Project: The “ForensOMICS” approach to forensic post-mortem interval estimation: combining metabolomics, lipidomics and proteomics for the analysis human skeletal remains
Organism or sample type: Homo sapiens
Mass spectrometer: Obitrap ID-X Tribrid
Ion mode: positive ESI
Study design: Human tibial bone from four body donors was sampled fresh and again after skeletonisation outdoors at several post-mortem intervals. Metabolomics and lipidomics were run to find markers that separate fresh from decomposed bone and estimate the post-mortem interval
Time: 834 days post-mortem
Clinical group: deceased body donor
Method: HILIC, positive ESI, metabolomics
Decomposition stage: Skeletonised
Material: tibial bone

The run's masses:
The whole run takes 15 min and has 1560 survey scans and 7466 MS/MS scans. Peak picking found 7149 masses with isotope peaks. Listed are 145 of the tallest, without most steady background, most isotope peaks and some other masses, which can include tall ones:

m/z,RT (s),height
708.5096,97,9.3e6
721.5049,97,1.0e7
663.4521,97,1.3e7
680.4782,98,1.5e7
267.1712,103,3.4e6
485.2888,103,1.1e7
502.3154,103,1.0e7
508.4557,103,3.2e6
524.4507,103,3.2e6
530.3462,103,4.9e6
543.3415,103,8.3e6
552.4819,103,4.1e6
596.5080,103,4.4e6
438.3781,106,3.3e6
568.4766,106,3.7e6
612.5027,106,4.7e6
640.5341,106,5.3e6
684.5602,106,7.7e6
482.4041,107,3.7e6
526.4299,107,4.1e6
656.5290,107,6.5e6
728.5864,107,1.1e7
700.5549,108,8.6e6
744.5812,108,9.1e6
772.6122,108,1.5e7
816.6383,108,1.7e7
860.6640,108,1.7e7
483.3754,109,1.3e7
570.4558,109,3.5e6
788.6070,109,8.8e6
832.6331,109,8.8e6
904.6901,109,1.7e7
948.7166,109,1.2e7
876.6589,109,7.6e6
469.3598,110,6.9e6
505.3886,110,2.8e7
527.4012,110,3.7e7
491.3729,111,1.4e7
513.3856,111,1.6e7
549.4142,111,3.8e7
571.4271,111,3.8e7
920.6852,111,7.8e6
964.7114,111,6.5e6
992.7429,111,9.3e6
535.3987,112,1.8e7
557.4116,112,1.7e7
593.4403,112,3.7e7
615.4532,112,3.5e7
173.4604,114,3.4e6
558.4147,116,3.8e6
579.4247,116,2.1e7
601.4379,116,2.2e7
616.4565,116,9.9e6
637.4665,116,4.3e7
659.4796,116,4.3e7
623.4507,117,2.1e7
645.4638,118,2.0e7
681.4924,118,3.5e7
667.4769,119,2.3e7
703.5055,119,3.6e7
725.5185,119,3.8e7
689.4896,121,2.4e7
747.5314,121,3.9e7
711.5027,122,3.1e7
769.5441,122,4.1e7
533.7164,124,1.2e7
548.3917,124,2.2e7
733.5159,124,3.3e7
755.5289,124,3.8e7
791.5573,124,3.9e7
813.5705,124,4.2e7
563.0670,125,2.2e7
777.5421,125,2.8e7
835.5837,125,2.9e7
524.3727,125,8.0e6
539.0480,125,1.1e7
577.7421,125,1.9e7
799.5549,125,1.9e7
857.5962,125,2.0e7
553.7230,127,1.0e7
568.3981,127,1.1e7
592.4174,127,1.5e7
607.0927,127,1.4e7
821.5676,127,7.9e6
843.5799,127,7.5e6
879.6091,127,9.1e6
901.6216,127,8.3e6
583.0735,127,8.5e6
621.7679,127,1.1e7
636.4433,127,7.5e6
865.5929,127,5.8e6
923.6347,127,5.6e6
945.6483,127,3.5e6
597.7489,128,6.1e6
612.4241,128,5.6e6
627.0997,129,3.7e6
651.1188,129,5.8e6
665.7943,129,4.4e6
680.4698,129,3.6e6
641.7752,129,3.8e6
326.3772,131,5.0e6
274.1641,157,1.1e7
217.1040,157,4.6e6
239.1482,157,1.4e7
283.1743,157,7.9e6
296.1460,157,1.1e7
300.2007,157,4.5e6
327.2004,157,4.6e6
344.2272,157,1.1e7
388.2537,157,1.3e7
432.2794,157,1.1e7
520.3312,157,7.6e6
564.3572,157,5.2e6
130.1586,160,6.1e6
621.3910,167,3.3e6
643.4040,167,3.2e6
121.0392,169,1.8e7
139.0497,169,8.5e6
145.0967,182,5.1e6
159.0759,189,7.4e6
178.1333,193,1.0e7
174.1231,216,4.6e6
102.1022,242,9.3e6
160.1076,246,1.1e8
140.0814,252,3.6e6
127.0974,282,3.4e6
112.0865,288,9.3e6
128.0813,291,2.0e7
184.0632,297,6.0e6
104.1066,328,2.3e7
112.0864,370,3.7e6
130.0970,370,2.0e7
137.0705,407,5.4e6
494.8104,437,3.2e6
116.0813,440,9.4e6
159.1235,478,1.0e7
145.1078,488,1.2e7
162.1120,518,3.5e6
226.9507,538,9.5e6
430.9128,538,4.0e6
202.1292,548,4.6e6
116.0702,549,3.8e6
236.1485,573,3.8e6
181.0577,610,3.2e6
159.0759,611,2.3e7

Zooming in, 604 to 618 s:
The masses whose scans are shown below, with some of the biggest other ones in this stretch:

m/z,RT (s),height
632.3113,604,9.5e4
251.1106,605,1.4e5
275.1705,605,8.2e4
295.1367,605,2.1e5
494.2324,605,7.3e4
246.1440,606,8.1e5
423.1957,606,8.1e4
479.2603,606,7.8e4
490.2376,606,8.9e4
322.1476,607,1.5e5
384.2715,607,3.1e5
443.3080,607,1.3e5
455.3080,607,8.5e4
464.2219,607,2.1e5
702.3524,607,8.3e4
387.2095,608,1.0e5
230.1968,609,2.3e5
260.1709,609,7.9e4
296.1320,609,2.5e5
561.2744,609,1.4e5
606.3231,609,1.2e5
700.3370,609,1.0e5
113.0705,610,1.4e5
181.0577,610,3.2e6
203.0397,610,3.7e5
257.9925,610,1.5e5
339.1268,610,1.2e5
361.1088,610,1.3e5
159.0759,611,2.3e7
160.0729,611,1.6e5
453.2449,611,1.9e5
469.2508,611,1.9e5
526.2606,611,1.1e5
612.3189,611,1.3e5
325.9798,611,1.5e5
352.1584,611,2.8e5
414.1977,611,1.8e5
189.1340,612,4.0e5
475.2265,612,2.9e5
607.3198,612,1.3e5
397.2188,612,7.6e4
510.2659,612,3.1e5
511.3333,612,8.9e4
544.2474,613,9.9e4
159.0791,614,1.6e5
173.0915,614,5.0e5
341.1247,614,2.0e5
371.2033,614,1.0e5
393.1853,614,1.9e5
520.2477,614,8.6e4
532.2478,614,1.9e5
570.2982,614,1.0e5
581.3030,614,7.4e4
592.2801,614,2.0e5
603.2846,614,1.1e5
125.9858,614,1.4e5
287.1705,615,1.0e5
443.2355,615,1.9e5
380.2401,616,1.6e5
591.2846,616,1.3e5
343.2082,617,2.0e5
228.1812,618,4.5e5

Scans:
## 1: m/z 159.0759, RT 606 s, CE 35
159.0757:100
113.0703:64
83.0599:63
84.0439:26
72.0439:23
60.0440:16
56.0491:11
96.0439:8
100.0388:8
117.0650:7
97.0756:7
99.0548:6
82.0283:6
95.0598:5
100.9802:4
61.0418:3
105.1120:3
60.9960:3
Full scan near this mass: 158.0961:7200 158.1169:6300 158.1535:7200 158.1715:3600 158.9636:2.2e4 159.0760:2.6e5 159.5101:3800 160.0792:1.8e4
Formula C6H10N2O3, ion [M+H]+. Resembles 5-hydroxyectoine (N1CC(O)C(C(=O)O)N=C1C) but not peak for peak; possibly an isomer. Compound class: Carboxylic acids and derivatives.
Peak formulas, by exact mass: 56.0491 C3H6N+; 60.0440 C2H6NO+ (loss of C4H5NO2); 72.0439 C3H6NO+ (loss of C3H5NO2); 83.0599 C4H7N2+ (loss of C2H4O3); 84.0439 C4H6NO+ (loss of C2H5NO2); 95.0598 C5H7N2+ (loss of CH2O2 + H2O); 96.0439 C5H6NO+ (loss of CH5NO2); 99.0548 C4H7N2O+ (loss of C2H4O2); 100.0388 C4H6NO2+ (loss of C2H5NO); 113.0703 C5H9N2O+ (loss of CH2O2); 117.0650 C4H9N2O2+ (loss of C2H2O); 159.0757 C6H11N2O3+ (precursor)

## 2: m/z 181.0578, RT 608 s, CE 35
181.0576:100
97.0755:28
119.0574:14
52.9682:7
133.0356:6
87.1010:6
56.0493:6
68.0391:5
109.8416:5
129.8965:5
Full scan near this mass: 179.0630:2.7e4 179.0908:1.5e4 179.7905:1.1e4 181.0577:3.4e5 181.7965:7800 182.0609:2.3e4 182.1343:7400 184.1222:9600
Elutes with scan 1, and the two masses fit one molecule, C6H10N2O3, as [M+H]+ there and [M+Na]+ here. [M+Na]+ of C6H10N2O3, probably 5-hydroxyectoine, CC1=NC(C(=O)O)C(O)CN1. (p = 0.86). Likely class: Carboxylic acids and derivatives. This ion alone may not settle the call.
Peak formulas, by exact mass: 56.0493 C3H6N+; 97.0755 C5H9N2+ (loss of CHNaO3); 119.0574 C5H8N2Na+ (loss of CH2O3); 181.0576 C6H10N2NaO3+ (precursor)

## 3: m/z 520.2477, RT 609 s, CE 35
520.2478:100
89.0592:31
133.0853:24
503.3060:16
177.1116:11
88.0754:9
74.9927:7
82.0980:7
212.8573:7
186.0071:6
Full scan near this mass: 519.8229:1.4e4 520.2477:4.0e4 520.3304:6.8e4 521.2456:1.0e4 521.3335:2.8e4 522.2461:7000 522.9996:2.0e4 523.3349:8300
Unknown. The spectrum may be mixed.

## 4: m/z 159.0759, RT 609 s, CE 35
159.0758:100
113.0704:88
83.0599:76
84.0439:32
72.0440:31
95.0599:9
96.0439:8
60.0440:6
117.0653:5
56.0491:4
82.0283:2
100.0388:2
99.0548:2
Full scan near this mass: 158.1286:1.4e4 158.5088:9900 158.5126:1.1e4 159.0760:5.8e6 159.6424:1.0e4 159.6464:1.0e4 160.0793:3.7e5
Appears at about the same time as scan 2, and together they fit one molecule, C6H10N2O3, as [M+Na]+ there and [M+H]+ here. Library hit: 5-hydroxyectoine; C6H10N2O3; [M+H]+; CC1=NC(C(=O)O)C(O)CN1. (Carboxylic acids and derivatives).
Peak formulas, by exact mass: 56.0491 C3H6N+; 60.0440 C2H6NO+ (loss of C4H5NO2); 72.0440 C3H6NO+ (loss of C3H5NO2); 83.0599 C4H7N2+ (loss of C2H4O3); 84.0439 C4H6NO+ (loss of C2H5NO2); 95.0599 C5H7N2+ (loss of CH2O2 + H2O); 96.0439 C5H6NO+ (loss of CH5NO2); 99.0548 C4H7N2O+ (loss of C2H4O2); 100.0388 C4H6NO2+ (loss of C2H5NO); 113.0704 C5H9N2O+ (loss of CH2O2); 117.0653 C4H9N2O2+ (loss of C2H2O); 159.0758 C6H11N2O3+ (precursor)

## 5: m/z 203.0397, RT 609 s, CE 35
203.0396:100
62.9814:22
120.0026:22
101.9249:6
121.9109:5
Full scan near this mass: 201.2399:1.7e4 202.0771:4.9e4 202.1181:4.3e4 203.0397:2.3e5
Elutes with scan 2, and together they fit one molecule, C6H10N2O3, as [M+Na]+ there and [M+2Na-H]+ here. Going by this scan only: Likely inorganic or metal-containing ion. (p = 0.65)

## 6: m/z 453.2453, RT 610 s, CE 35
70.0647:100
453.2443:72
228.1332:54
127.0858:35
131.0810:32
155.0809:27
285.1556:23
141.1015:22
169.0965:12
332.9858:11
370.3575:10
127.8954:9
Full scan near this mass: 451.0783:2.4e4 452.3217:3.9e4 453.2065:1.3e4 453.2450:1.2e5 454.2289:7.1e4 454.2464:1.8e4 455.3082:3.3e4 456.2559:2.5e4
Not annotated.

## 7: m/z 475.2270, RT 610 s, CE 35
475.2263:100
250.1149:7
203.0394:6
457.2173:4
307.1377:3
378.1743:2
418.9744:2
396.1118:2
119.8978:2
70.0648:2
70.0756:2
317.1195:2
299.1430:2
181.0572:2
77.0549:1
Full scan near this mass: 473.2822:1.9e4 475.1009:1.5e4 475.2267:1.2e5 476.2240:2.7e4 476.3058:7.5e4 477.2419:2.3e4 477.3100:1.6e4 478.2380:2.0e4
No annotation.

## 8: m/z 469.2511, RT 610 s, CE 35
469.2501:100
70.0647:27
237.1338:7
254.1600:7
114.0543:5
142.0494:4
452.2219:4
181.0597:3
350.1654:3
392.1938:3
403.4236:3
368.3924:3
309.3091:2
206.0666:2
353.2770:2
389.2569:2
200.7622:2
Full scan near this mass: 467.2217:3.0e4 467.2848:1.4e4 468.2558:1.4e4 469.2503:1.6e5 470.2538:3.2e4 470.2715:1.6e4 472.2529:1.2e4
No confident match or formula.

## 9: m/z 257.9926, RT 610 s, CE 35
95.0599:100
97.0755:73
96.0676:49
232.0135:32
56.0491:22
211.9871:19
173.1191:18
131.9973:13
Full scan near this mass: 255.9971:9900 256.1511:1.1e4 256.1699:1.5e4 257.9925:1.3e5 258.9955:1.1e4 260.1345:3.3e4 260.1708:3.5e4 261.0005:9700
Mass differences fit CH2O2 to 211.9871.

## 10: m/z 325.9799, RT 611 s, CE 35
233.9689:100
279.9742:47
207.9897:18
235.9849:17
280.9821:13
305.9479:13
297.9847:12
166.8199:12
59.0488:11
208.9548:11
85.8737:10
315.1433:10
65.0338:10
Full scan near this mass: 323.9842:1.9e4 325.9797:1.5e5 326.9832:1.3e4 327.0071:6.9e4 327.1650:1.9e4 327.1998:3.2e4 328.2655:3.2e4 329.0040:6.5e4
Likely inorganic or metal-containing ion. (p = 0.80)

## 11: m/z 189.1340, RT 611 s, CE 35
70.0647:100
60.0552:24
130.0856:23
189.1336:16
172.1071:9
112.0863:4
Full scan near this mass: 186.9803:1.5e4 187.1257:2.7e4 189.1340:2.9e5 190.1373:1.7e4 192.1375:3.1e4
Level 3: C7H16N4O2 | [M+H]+ | Arginine methyl ester or isomer | COC(=O)C(N)CCCNC(=N)N.
Peak formulas, by exact mass: 70.0647 C4H8N+; 112.0863 C5H10N3+ (loss of C2H7NO2); 130.0856 C6H12NO2+ (loss of CH5N3); 172.1071 C7H14N3O2+ (loss of NH3); 189.1336 C7H17N4O2+ (precursor)

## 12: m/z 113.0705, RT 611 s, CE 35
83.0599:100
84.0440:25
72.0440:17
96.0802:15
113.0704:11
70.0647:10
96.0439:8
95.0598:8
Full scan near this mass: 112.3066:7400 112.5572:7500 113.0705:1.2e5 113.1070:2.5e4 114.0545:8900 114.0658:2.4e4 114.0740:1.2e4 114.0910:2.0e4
Comes out with scan 1, whose fragments include this mass, so it may be a piece broken off in the ion source. Without that clue: Ion formula C5H9N2O+; adduct and structure open. Possibly formed in the source. (p = 0.99).
Peak formulas, by exact mass: 70.0647 C4H8N+ (loss of HNCO); 72.0440 C3H6NO+ (loss of C2H3N); 83.0599 C4H7N2+ (loss of CH2O); 84.0440 C4H6NO+ (loss of CH3N); 95.0598 C5H7N2+ (loss of H2O); 96.0439 C5H6NO+ (loss of NH3); 113.0704 C5H9N2O+ (precursor)

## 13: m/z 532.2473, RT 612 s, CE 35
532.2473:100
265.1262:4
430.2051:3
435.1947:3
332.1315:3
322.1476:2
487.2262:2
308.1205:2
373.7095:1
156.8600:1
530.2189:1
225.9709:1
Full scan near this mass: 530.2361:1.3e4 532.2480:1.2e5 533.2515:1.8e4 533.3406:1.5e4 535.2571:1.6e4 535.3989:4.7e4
Likely formula C22H35N7O7 ([M+Na]+, ion C22H35N7NaO7+). (p = 0.78). Likely class: Polypeptides. This ion alone may not settle the call.
Peak formulas, by exact mass: 322.1476 C12H21N5NaO4+; 332.1315 C13H19N5NaO4+; 435.1947 C17H28N6NaO6+ (loss of C5H7NO); 487.2262 C21H32N6NaO6+ (loss of CH3NO); 532.2473 C22H35N7NaO7+ (precursor)

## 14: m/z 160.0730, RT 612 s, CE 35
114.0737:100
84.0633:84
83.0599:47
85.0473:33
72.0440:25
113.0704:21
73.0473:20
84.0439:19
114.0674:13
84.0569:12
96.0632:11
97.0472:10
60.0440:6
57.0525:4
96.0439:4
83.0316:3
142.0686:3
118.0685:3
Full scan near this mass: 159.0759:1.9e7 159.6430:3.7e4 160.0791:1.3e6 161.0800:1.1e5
Not annotated. The spectrum may be mixed.

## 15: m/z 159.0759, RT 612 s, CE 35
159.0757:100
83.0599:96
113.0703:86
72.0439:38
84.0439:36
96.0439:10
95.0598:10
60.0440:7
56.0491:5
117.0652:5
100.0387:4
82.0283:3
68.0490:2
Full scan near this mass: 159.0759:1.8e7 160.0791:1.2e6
Elutes with scan 2, and together they fit one molecule, C6H10N2O3, as [M+Na]+ there and [M+H]+ here. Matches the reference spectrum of 5-hydroxyectoine. Formula C6H10N2O3, ion [M+H]+, structure CC1=NC(C(=O)O)C(O)CN1. (Organic acids and derivatives > Carboxylic acids and derivatives).
Peak formulas, by exact mass: 56.0491 C3H6N+; 60.0440 C2H6NO+ (loss of C4H5NO2); 72.0439 C3H6NO+ (loss of C3H5NO2); 83.0599 C4H7N2+ (loss of C2H4O3); 84.0439 C4H6NO+ (loss of C2H5NO2); 95.0598 C5H7N2+ (loss of CH2O2 + H2O); 96.0439 C5H6NO+ (loss of CH5NO2); 100.0387 C4H6NO2+ (loss of C2H5NO); 113.0703 C5H9N2O+ (loss of CH2O2); 117.0652 C4H9N2O2+ (loss of C2H2O); 159.0757 C6H11N2O3+ (precursor)

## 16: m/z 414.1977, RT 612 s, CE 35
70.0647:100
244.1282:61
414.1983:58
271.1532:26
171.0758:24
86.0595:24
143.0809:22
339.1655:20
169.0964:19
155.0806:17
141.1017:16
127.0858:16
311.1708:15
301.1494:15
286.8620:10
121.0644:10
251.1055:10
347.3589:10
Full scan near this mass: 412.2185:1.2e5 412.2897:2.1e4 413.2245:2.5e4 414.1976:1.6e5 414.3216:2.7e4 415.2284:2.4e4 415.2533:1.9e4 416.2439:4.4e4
Likely formula C17H27N5O7 ([M+H]+, ion C17H28N5O7+). (p = 0.93). Likely class: Polypeptides.
Possible structures for C17H27N5O7 [M+H]+ (probability): CC(NC(=O)C1CCCN1C(=O)CNC(=O)C1CC(O)CN1)C(=O)NCC(=O)O (in silico), p=17%; other, p=83%
Peak formulas, by exact mass: 70.0647 C4H8N+; 86.0595 C4H8NO+; 121.0644 C8H9O+; 127.0858 C6H11N2O+; 141.1017 C7H13N2O+; 143.0809 C6H11N2O2+; 155.0806 C7H11N2O2+; 169.0964 C8H13N2O2+; 171.0758 C7H11N2O3+; 244.1282 C10H18N3O4+; 301.1494 C12H21N4O5+; 339.1655 C15H23N4O5+ (loss of C2H5NO2); 414.1983 C17H28N5O7+ (precursor)

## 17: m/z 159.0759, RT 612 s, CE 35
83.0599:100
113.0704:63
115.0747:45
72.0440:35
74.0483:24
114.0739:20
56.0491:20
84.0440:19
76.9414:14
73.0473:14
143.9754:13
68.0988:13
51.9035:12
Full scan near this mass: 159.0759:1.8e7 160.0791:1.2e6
Elutes with scan 2, and together they fit one molecule, C6H10N2O3, as [M+Na]+ there and [M+H]+ here. Tentatively 5-hydroxyectoine, CC1=NC(C(=O)O)C(O)CN1 (C6H10N2O3, [M+H]+). (p = 0.56).
Possible structures for C6H10N2O3 [M+H]+ (probability): 5-hydroxyectoine, CC1=NC(C(=O)O)C(O)CN1, p=56%; other, p=44%
Peak formulas, by exact mass: 56.0491 C3H6N+; 72.0440 C3H6NO+ (loss of C3H5NO2); 83.0599 C4H7N2+ (loss of C2H4O3); 84.0440 C4H6NO+ (loss of C2H5NO2); 113.0704 C5H9N2O+ (loss of CH2O2)

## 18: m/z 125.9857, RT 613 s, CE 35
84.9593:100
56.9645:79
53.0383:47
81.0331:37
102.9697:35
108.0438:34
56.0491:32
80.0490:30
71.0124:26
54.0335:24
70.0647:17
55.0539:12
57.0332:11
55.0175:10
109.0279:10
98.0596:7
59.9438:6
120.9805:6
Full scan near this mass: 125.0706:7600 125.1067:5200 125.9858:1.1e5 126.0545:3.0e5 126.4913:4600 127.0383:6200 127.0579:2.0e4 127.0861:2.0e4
No confident match or formula. The spectrum may be mixed.

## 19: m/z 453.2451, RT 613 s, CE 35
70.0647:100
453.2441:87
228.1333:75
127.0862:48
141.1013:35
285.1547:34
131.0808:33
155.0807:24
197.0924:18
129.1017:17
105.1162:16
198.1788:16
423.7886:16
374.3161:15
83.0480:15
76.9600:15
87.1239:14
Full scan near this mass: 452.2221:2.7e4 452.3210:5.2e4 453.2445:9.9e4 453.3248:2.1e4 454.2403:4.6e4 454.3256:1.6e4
Unassigned.

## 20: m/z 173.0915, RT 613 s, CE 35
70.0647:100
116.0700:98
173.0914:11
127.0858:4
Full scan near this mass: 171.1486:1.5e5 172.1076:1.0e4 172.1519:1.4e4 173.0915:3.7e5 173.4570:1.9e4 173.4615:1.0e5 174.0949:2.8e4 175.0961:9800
Ion formula C7H13N2O3+; adduct and structure open. (p = 1.00). Likely class: Carboxylic acids and derivatives. Possibly formed in the source.
Peak formulas, by exact mass: 70.0647 C4H8N+; 116.0700 C5H10NO2+ (loss of C2H3NO); 173.0914 C7H13N2O3+ (precursor)

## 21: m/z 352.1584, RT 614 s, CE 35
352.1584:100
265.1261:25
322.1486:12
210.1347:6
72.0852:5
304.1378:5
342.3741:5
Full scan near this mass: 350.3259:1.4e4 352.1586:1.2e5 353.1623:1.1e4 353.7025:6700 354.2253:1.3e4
Mass differences fit CH2O to 322.1486.

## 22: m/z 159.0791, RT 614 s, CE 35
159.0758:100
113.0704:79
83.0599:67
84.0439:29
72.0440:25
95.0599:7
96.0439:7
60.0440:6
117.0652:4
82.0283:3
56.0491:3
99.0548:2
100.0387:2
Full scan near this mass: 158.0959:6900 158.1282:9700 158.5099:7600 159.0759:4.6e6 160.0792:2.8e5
No confident match or formula. The spectrum may be mixed.

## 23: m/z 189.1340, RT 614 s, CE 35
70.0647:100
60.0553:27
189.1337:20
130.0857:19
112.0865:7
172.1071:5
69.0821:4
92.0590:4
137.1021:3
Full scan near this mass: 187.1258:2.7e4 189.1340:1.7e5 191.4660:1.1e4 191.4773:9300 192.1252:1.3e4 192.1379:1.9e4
[M+H]+ of C7H16N4O2; probably Arginine methyl ester, COC(=O)C(N)CCCN=C(N)N or a near isomer. (p = 0.82). Likely class: Carboxylic acids and derivatives.
Peak formulas, by exact mass: 70.0647 C4H8N+; 112.0865 C5H10N3+ (loss of C2H7NO2); 130.0857 C6H12NO2+ (loss of CH5N3); 172.1071 C7H14N3O2+ (loss of NH3); 189.1337 C7H17N4O2+ (precursor)

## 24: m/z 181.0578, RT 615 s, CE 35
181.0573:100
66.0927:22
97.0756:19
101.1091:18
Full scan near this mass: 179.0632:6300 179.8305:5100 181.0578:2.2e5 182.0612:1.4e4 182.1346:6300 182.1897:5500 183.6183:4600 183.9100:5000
Comes out with scan 1, and together they fit one molecule, C6H10N2O3, as [M+H]+ there and [M+Na]+ here. The ion is then C6H10N2NaO3+.

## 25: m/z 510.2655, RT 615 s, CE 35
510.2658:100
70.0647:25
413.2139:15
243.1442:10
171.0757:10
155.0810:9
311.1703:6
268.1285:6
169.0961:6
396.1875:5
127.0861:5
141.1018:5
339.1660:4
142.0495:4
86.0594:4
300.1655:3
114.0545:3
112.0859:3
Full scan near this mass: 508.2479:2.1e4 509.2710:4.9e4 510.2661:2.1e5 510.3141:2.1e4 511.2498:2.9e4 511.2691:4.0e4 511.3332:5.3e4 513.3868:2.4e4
Comes out with scan 13, and the two masses fit one molecule, C22H35N7O7, as [M+Na]+ there and [M+H]+ here. The ion is then C22H36N7O7+.
Peak formulas, by exact mass: 70.0647 C4H8N+; 86.0594 C4H8NO+; 112.0859 C5H10N3+; 114.0545 C5H8NO2+; 127.0861 C6H11N2O+; 141.1018 C7H13N2O+; 142.0495 C6H8NO3+; 155.0810 C7H11N2O2+; 169.0961 C8H13N2O2+; 171.0757 C7H11N2O3+; 243.1442 C10H19N4O3+; 300.1655 C12H22N5O4+; 311.1703 C14H23N4O4+; 339.1660 C17H25NO6+•; 510.2658 C22H36N7O7+ (precursor)

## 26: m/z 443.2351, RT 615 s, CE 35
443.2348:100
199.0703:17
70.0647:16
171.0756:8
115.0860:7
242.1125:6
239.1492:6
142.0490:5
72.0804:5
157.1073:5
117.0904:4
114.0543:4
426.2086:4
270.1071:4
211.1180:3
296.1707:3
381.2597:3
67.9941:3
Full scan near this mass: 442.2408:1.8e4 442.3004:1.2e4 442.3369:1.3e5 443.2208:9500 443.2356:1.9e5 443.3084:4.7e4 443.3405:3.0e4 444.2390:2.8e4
Mass differences fit NH3 to 426.2086.

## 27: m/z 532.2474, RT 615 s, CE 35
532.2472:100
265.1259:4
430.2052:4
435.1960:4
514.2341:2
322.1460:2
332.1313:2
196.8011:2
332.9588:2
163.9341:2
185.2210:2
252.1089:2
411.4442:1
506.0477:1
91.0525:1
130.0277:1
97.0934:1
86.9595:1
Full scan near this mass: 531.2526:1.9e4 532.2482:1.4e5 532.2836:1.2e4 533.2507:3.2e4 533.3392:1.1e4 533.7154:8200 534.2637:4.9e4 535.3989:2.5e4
Likely formula C22H35N7O7 ([M+Na]+, ion C22H35N7NaO7+). (p = 0.78). Likely class: Polypeptides. This ion alone may not settle the call.
Peak formulas, by exact mass: 252.1089 C13H15N3NaO+; 265.1259 C10H18N4NaO3+; 332.1313 C13H19N5NaO4+; 435.1960 C19H27N6O6+ (loss of C3H8NNaO); 532.2472 C22H35N7NaO7+ (precursor)

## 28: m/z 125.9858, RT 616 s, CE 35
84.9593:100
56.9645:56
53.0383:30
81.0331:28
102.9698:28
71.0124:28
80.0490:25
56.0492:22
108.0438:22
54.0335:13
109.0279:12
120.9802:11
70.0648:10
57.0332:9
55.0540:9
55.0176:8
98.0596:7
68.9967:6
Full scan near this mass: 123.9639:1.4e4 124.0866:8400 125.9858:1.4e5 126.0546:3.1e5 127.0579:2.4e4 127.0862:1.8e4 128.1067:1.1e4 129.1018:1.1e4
No confident match or formula. The spectrum may be mixed.

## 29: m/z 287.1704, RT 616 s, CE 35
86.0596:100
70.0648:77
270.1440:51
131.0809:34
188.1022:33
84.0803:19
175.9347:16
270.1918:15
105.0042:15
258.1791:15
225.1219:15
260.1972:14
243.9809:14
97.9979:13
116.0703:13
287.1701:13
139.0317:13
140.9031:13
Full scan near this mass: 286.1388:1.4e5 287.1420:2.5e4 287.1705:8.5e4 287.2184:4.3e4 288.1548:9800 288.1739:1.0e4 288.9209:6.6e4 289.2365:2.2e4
Ion formula C12H23N4O4+; adduct and structure open. (p = 0.92).
Possible structures for C12H19N3O4 [M+NH4]+ (probability): Pro-Pro-Gly, O=C(O)CNC(=O)C1CCCN1C(=O)C1CCCN1, p=11%; other, p=89%
Peak formulas, by exact mass: 70.0648 C4H8N+; 84.0803 C5H10N+; 86.0596 C4H8NO+; 116.0703 C5H10NO2+; 131.0809 C5H11N2O2+; 188.1022 C7H14N3O3+ (loss of C5H9NO); 225.1219 C11H17N2O3+ (loss of CH6N2O); 270.1440 C12H20N3O4+ (loss of NH3); 287.1701 C12H23N4O4+ (precursor)

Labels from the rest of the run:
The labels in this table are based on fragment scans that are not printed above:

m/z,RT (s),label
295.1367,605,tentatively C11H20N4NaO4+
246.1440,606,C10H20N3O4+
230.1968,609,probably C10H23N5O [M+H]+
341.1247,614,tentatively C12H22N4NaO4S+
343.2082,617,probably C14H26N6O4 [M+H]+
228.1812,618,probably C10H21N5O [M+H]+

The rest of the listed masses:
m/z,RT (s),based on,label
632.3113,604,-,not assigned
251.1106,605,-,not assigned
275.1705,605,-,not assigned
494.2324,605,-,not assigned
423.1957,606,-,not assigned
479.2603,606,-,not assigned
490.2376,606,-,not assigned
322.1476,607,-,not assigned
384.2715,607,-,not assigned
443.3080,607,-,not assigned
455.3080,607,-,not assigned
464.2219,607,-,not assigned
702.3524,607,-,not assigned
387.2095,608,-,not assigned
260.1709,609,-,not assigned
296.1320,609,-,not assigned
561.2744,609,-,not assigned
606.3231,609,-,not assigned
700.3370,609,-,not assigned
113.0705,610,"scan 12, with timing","C5H9N2O+, probably an in-source fragment of the molecule that gives 159.0759 (putatively 5-hydroxyectoine)"
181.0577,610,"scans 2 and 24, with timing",probably [M+Na]+ of the molecule that gives 159.0759 (putatively 5-hydroxyectoine)
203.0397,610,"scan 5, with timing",probably [M+2Na-H]+ of the molecule that gives 159.0759 (putatively 5-hydroxyectoine)
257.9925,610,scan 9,not assigned
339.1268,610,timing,probably [2M+Na]+ of the molecule that gives 159.0759 (putatively 5-hydroxyectoine)
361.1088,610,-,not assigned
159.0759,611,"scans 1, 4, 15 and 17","putatively 5-hydroxyectoine, C6H10N2O3 [M+H]+"
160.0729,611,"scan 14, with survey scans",probably an isotope peak of 159.0759
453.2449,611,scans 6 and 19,not assigned
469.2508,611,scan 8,not assigned
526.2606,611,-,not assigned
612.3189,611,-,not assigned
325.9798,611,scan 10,probably an inorganic or metal-containing ion
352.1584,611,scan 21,not assigned
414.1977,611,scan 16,probably C17H27N5O7 [M+H]+
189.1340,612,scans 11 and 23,"likely Arginine methyl ester or an isomer, C7H16N4O2 [M+H]+"
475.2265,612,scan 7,not assigned
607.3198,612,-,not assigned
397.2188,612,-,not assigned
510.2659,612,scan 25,probably C22H35N7O7 [M+H]+
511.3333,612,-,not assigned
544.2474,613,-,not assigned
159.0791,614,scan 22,not assigned
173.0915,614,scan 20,C7H13N2O3+
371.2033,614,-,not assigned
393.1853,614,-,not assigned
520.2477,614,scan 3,not assigned
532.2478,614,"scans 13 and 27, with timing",probably [M+Na]+ of the molecule that gives 510.2659 (C22H35N7O7)
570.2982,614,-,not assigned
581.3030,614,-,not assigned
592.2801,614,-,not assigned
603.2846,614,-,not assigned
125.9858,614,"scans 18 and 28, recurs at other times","not assigned (perhaps background, or a peak's tail)"
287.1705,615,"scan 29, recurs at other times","C12H23N4O4+ (perhaps background, or a peak's tail)"
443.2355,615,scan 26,not assigned
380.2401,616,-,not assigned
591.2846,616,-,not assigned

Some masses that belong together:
- At 611 s, 5 masses probably come from one molecule, putatively 5-hydroxyectoine (C6H10N2O3): 159.0759 [M+H]+, 181.0577 [M+Na]+, 203.0397 [M+2Na-H]+, 339.1268 [2M+Na]+ and 113.0705 fragment.
- At 612 s, 2 masses probably come from one molecule, C22H35N7O7: 510.2659 [M+H]+ and 532.2478 [M+Na]+.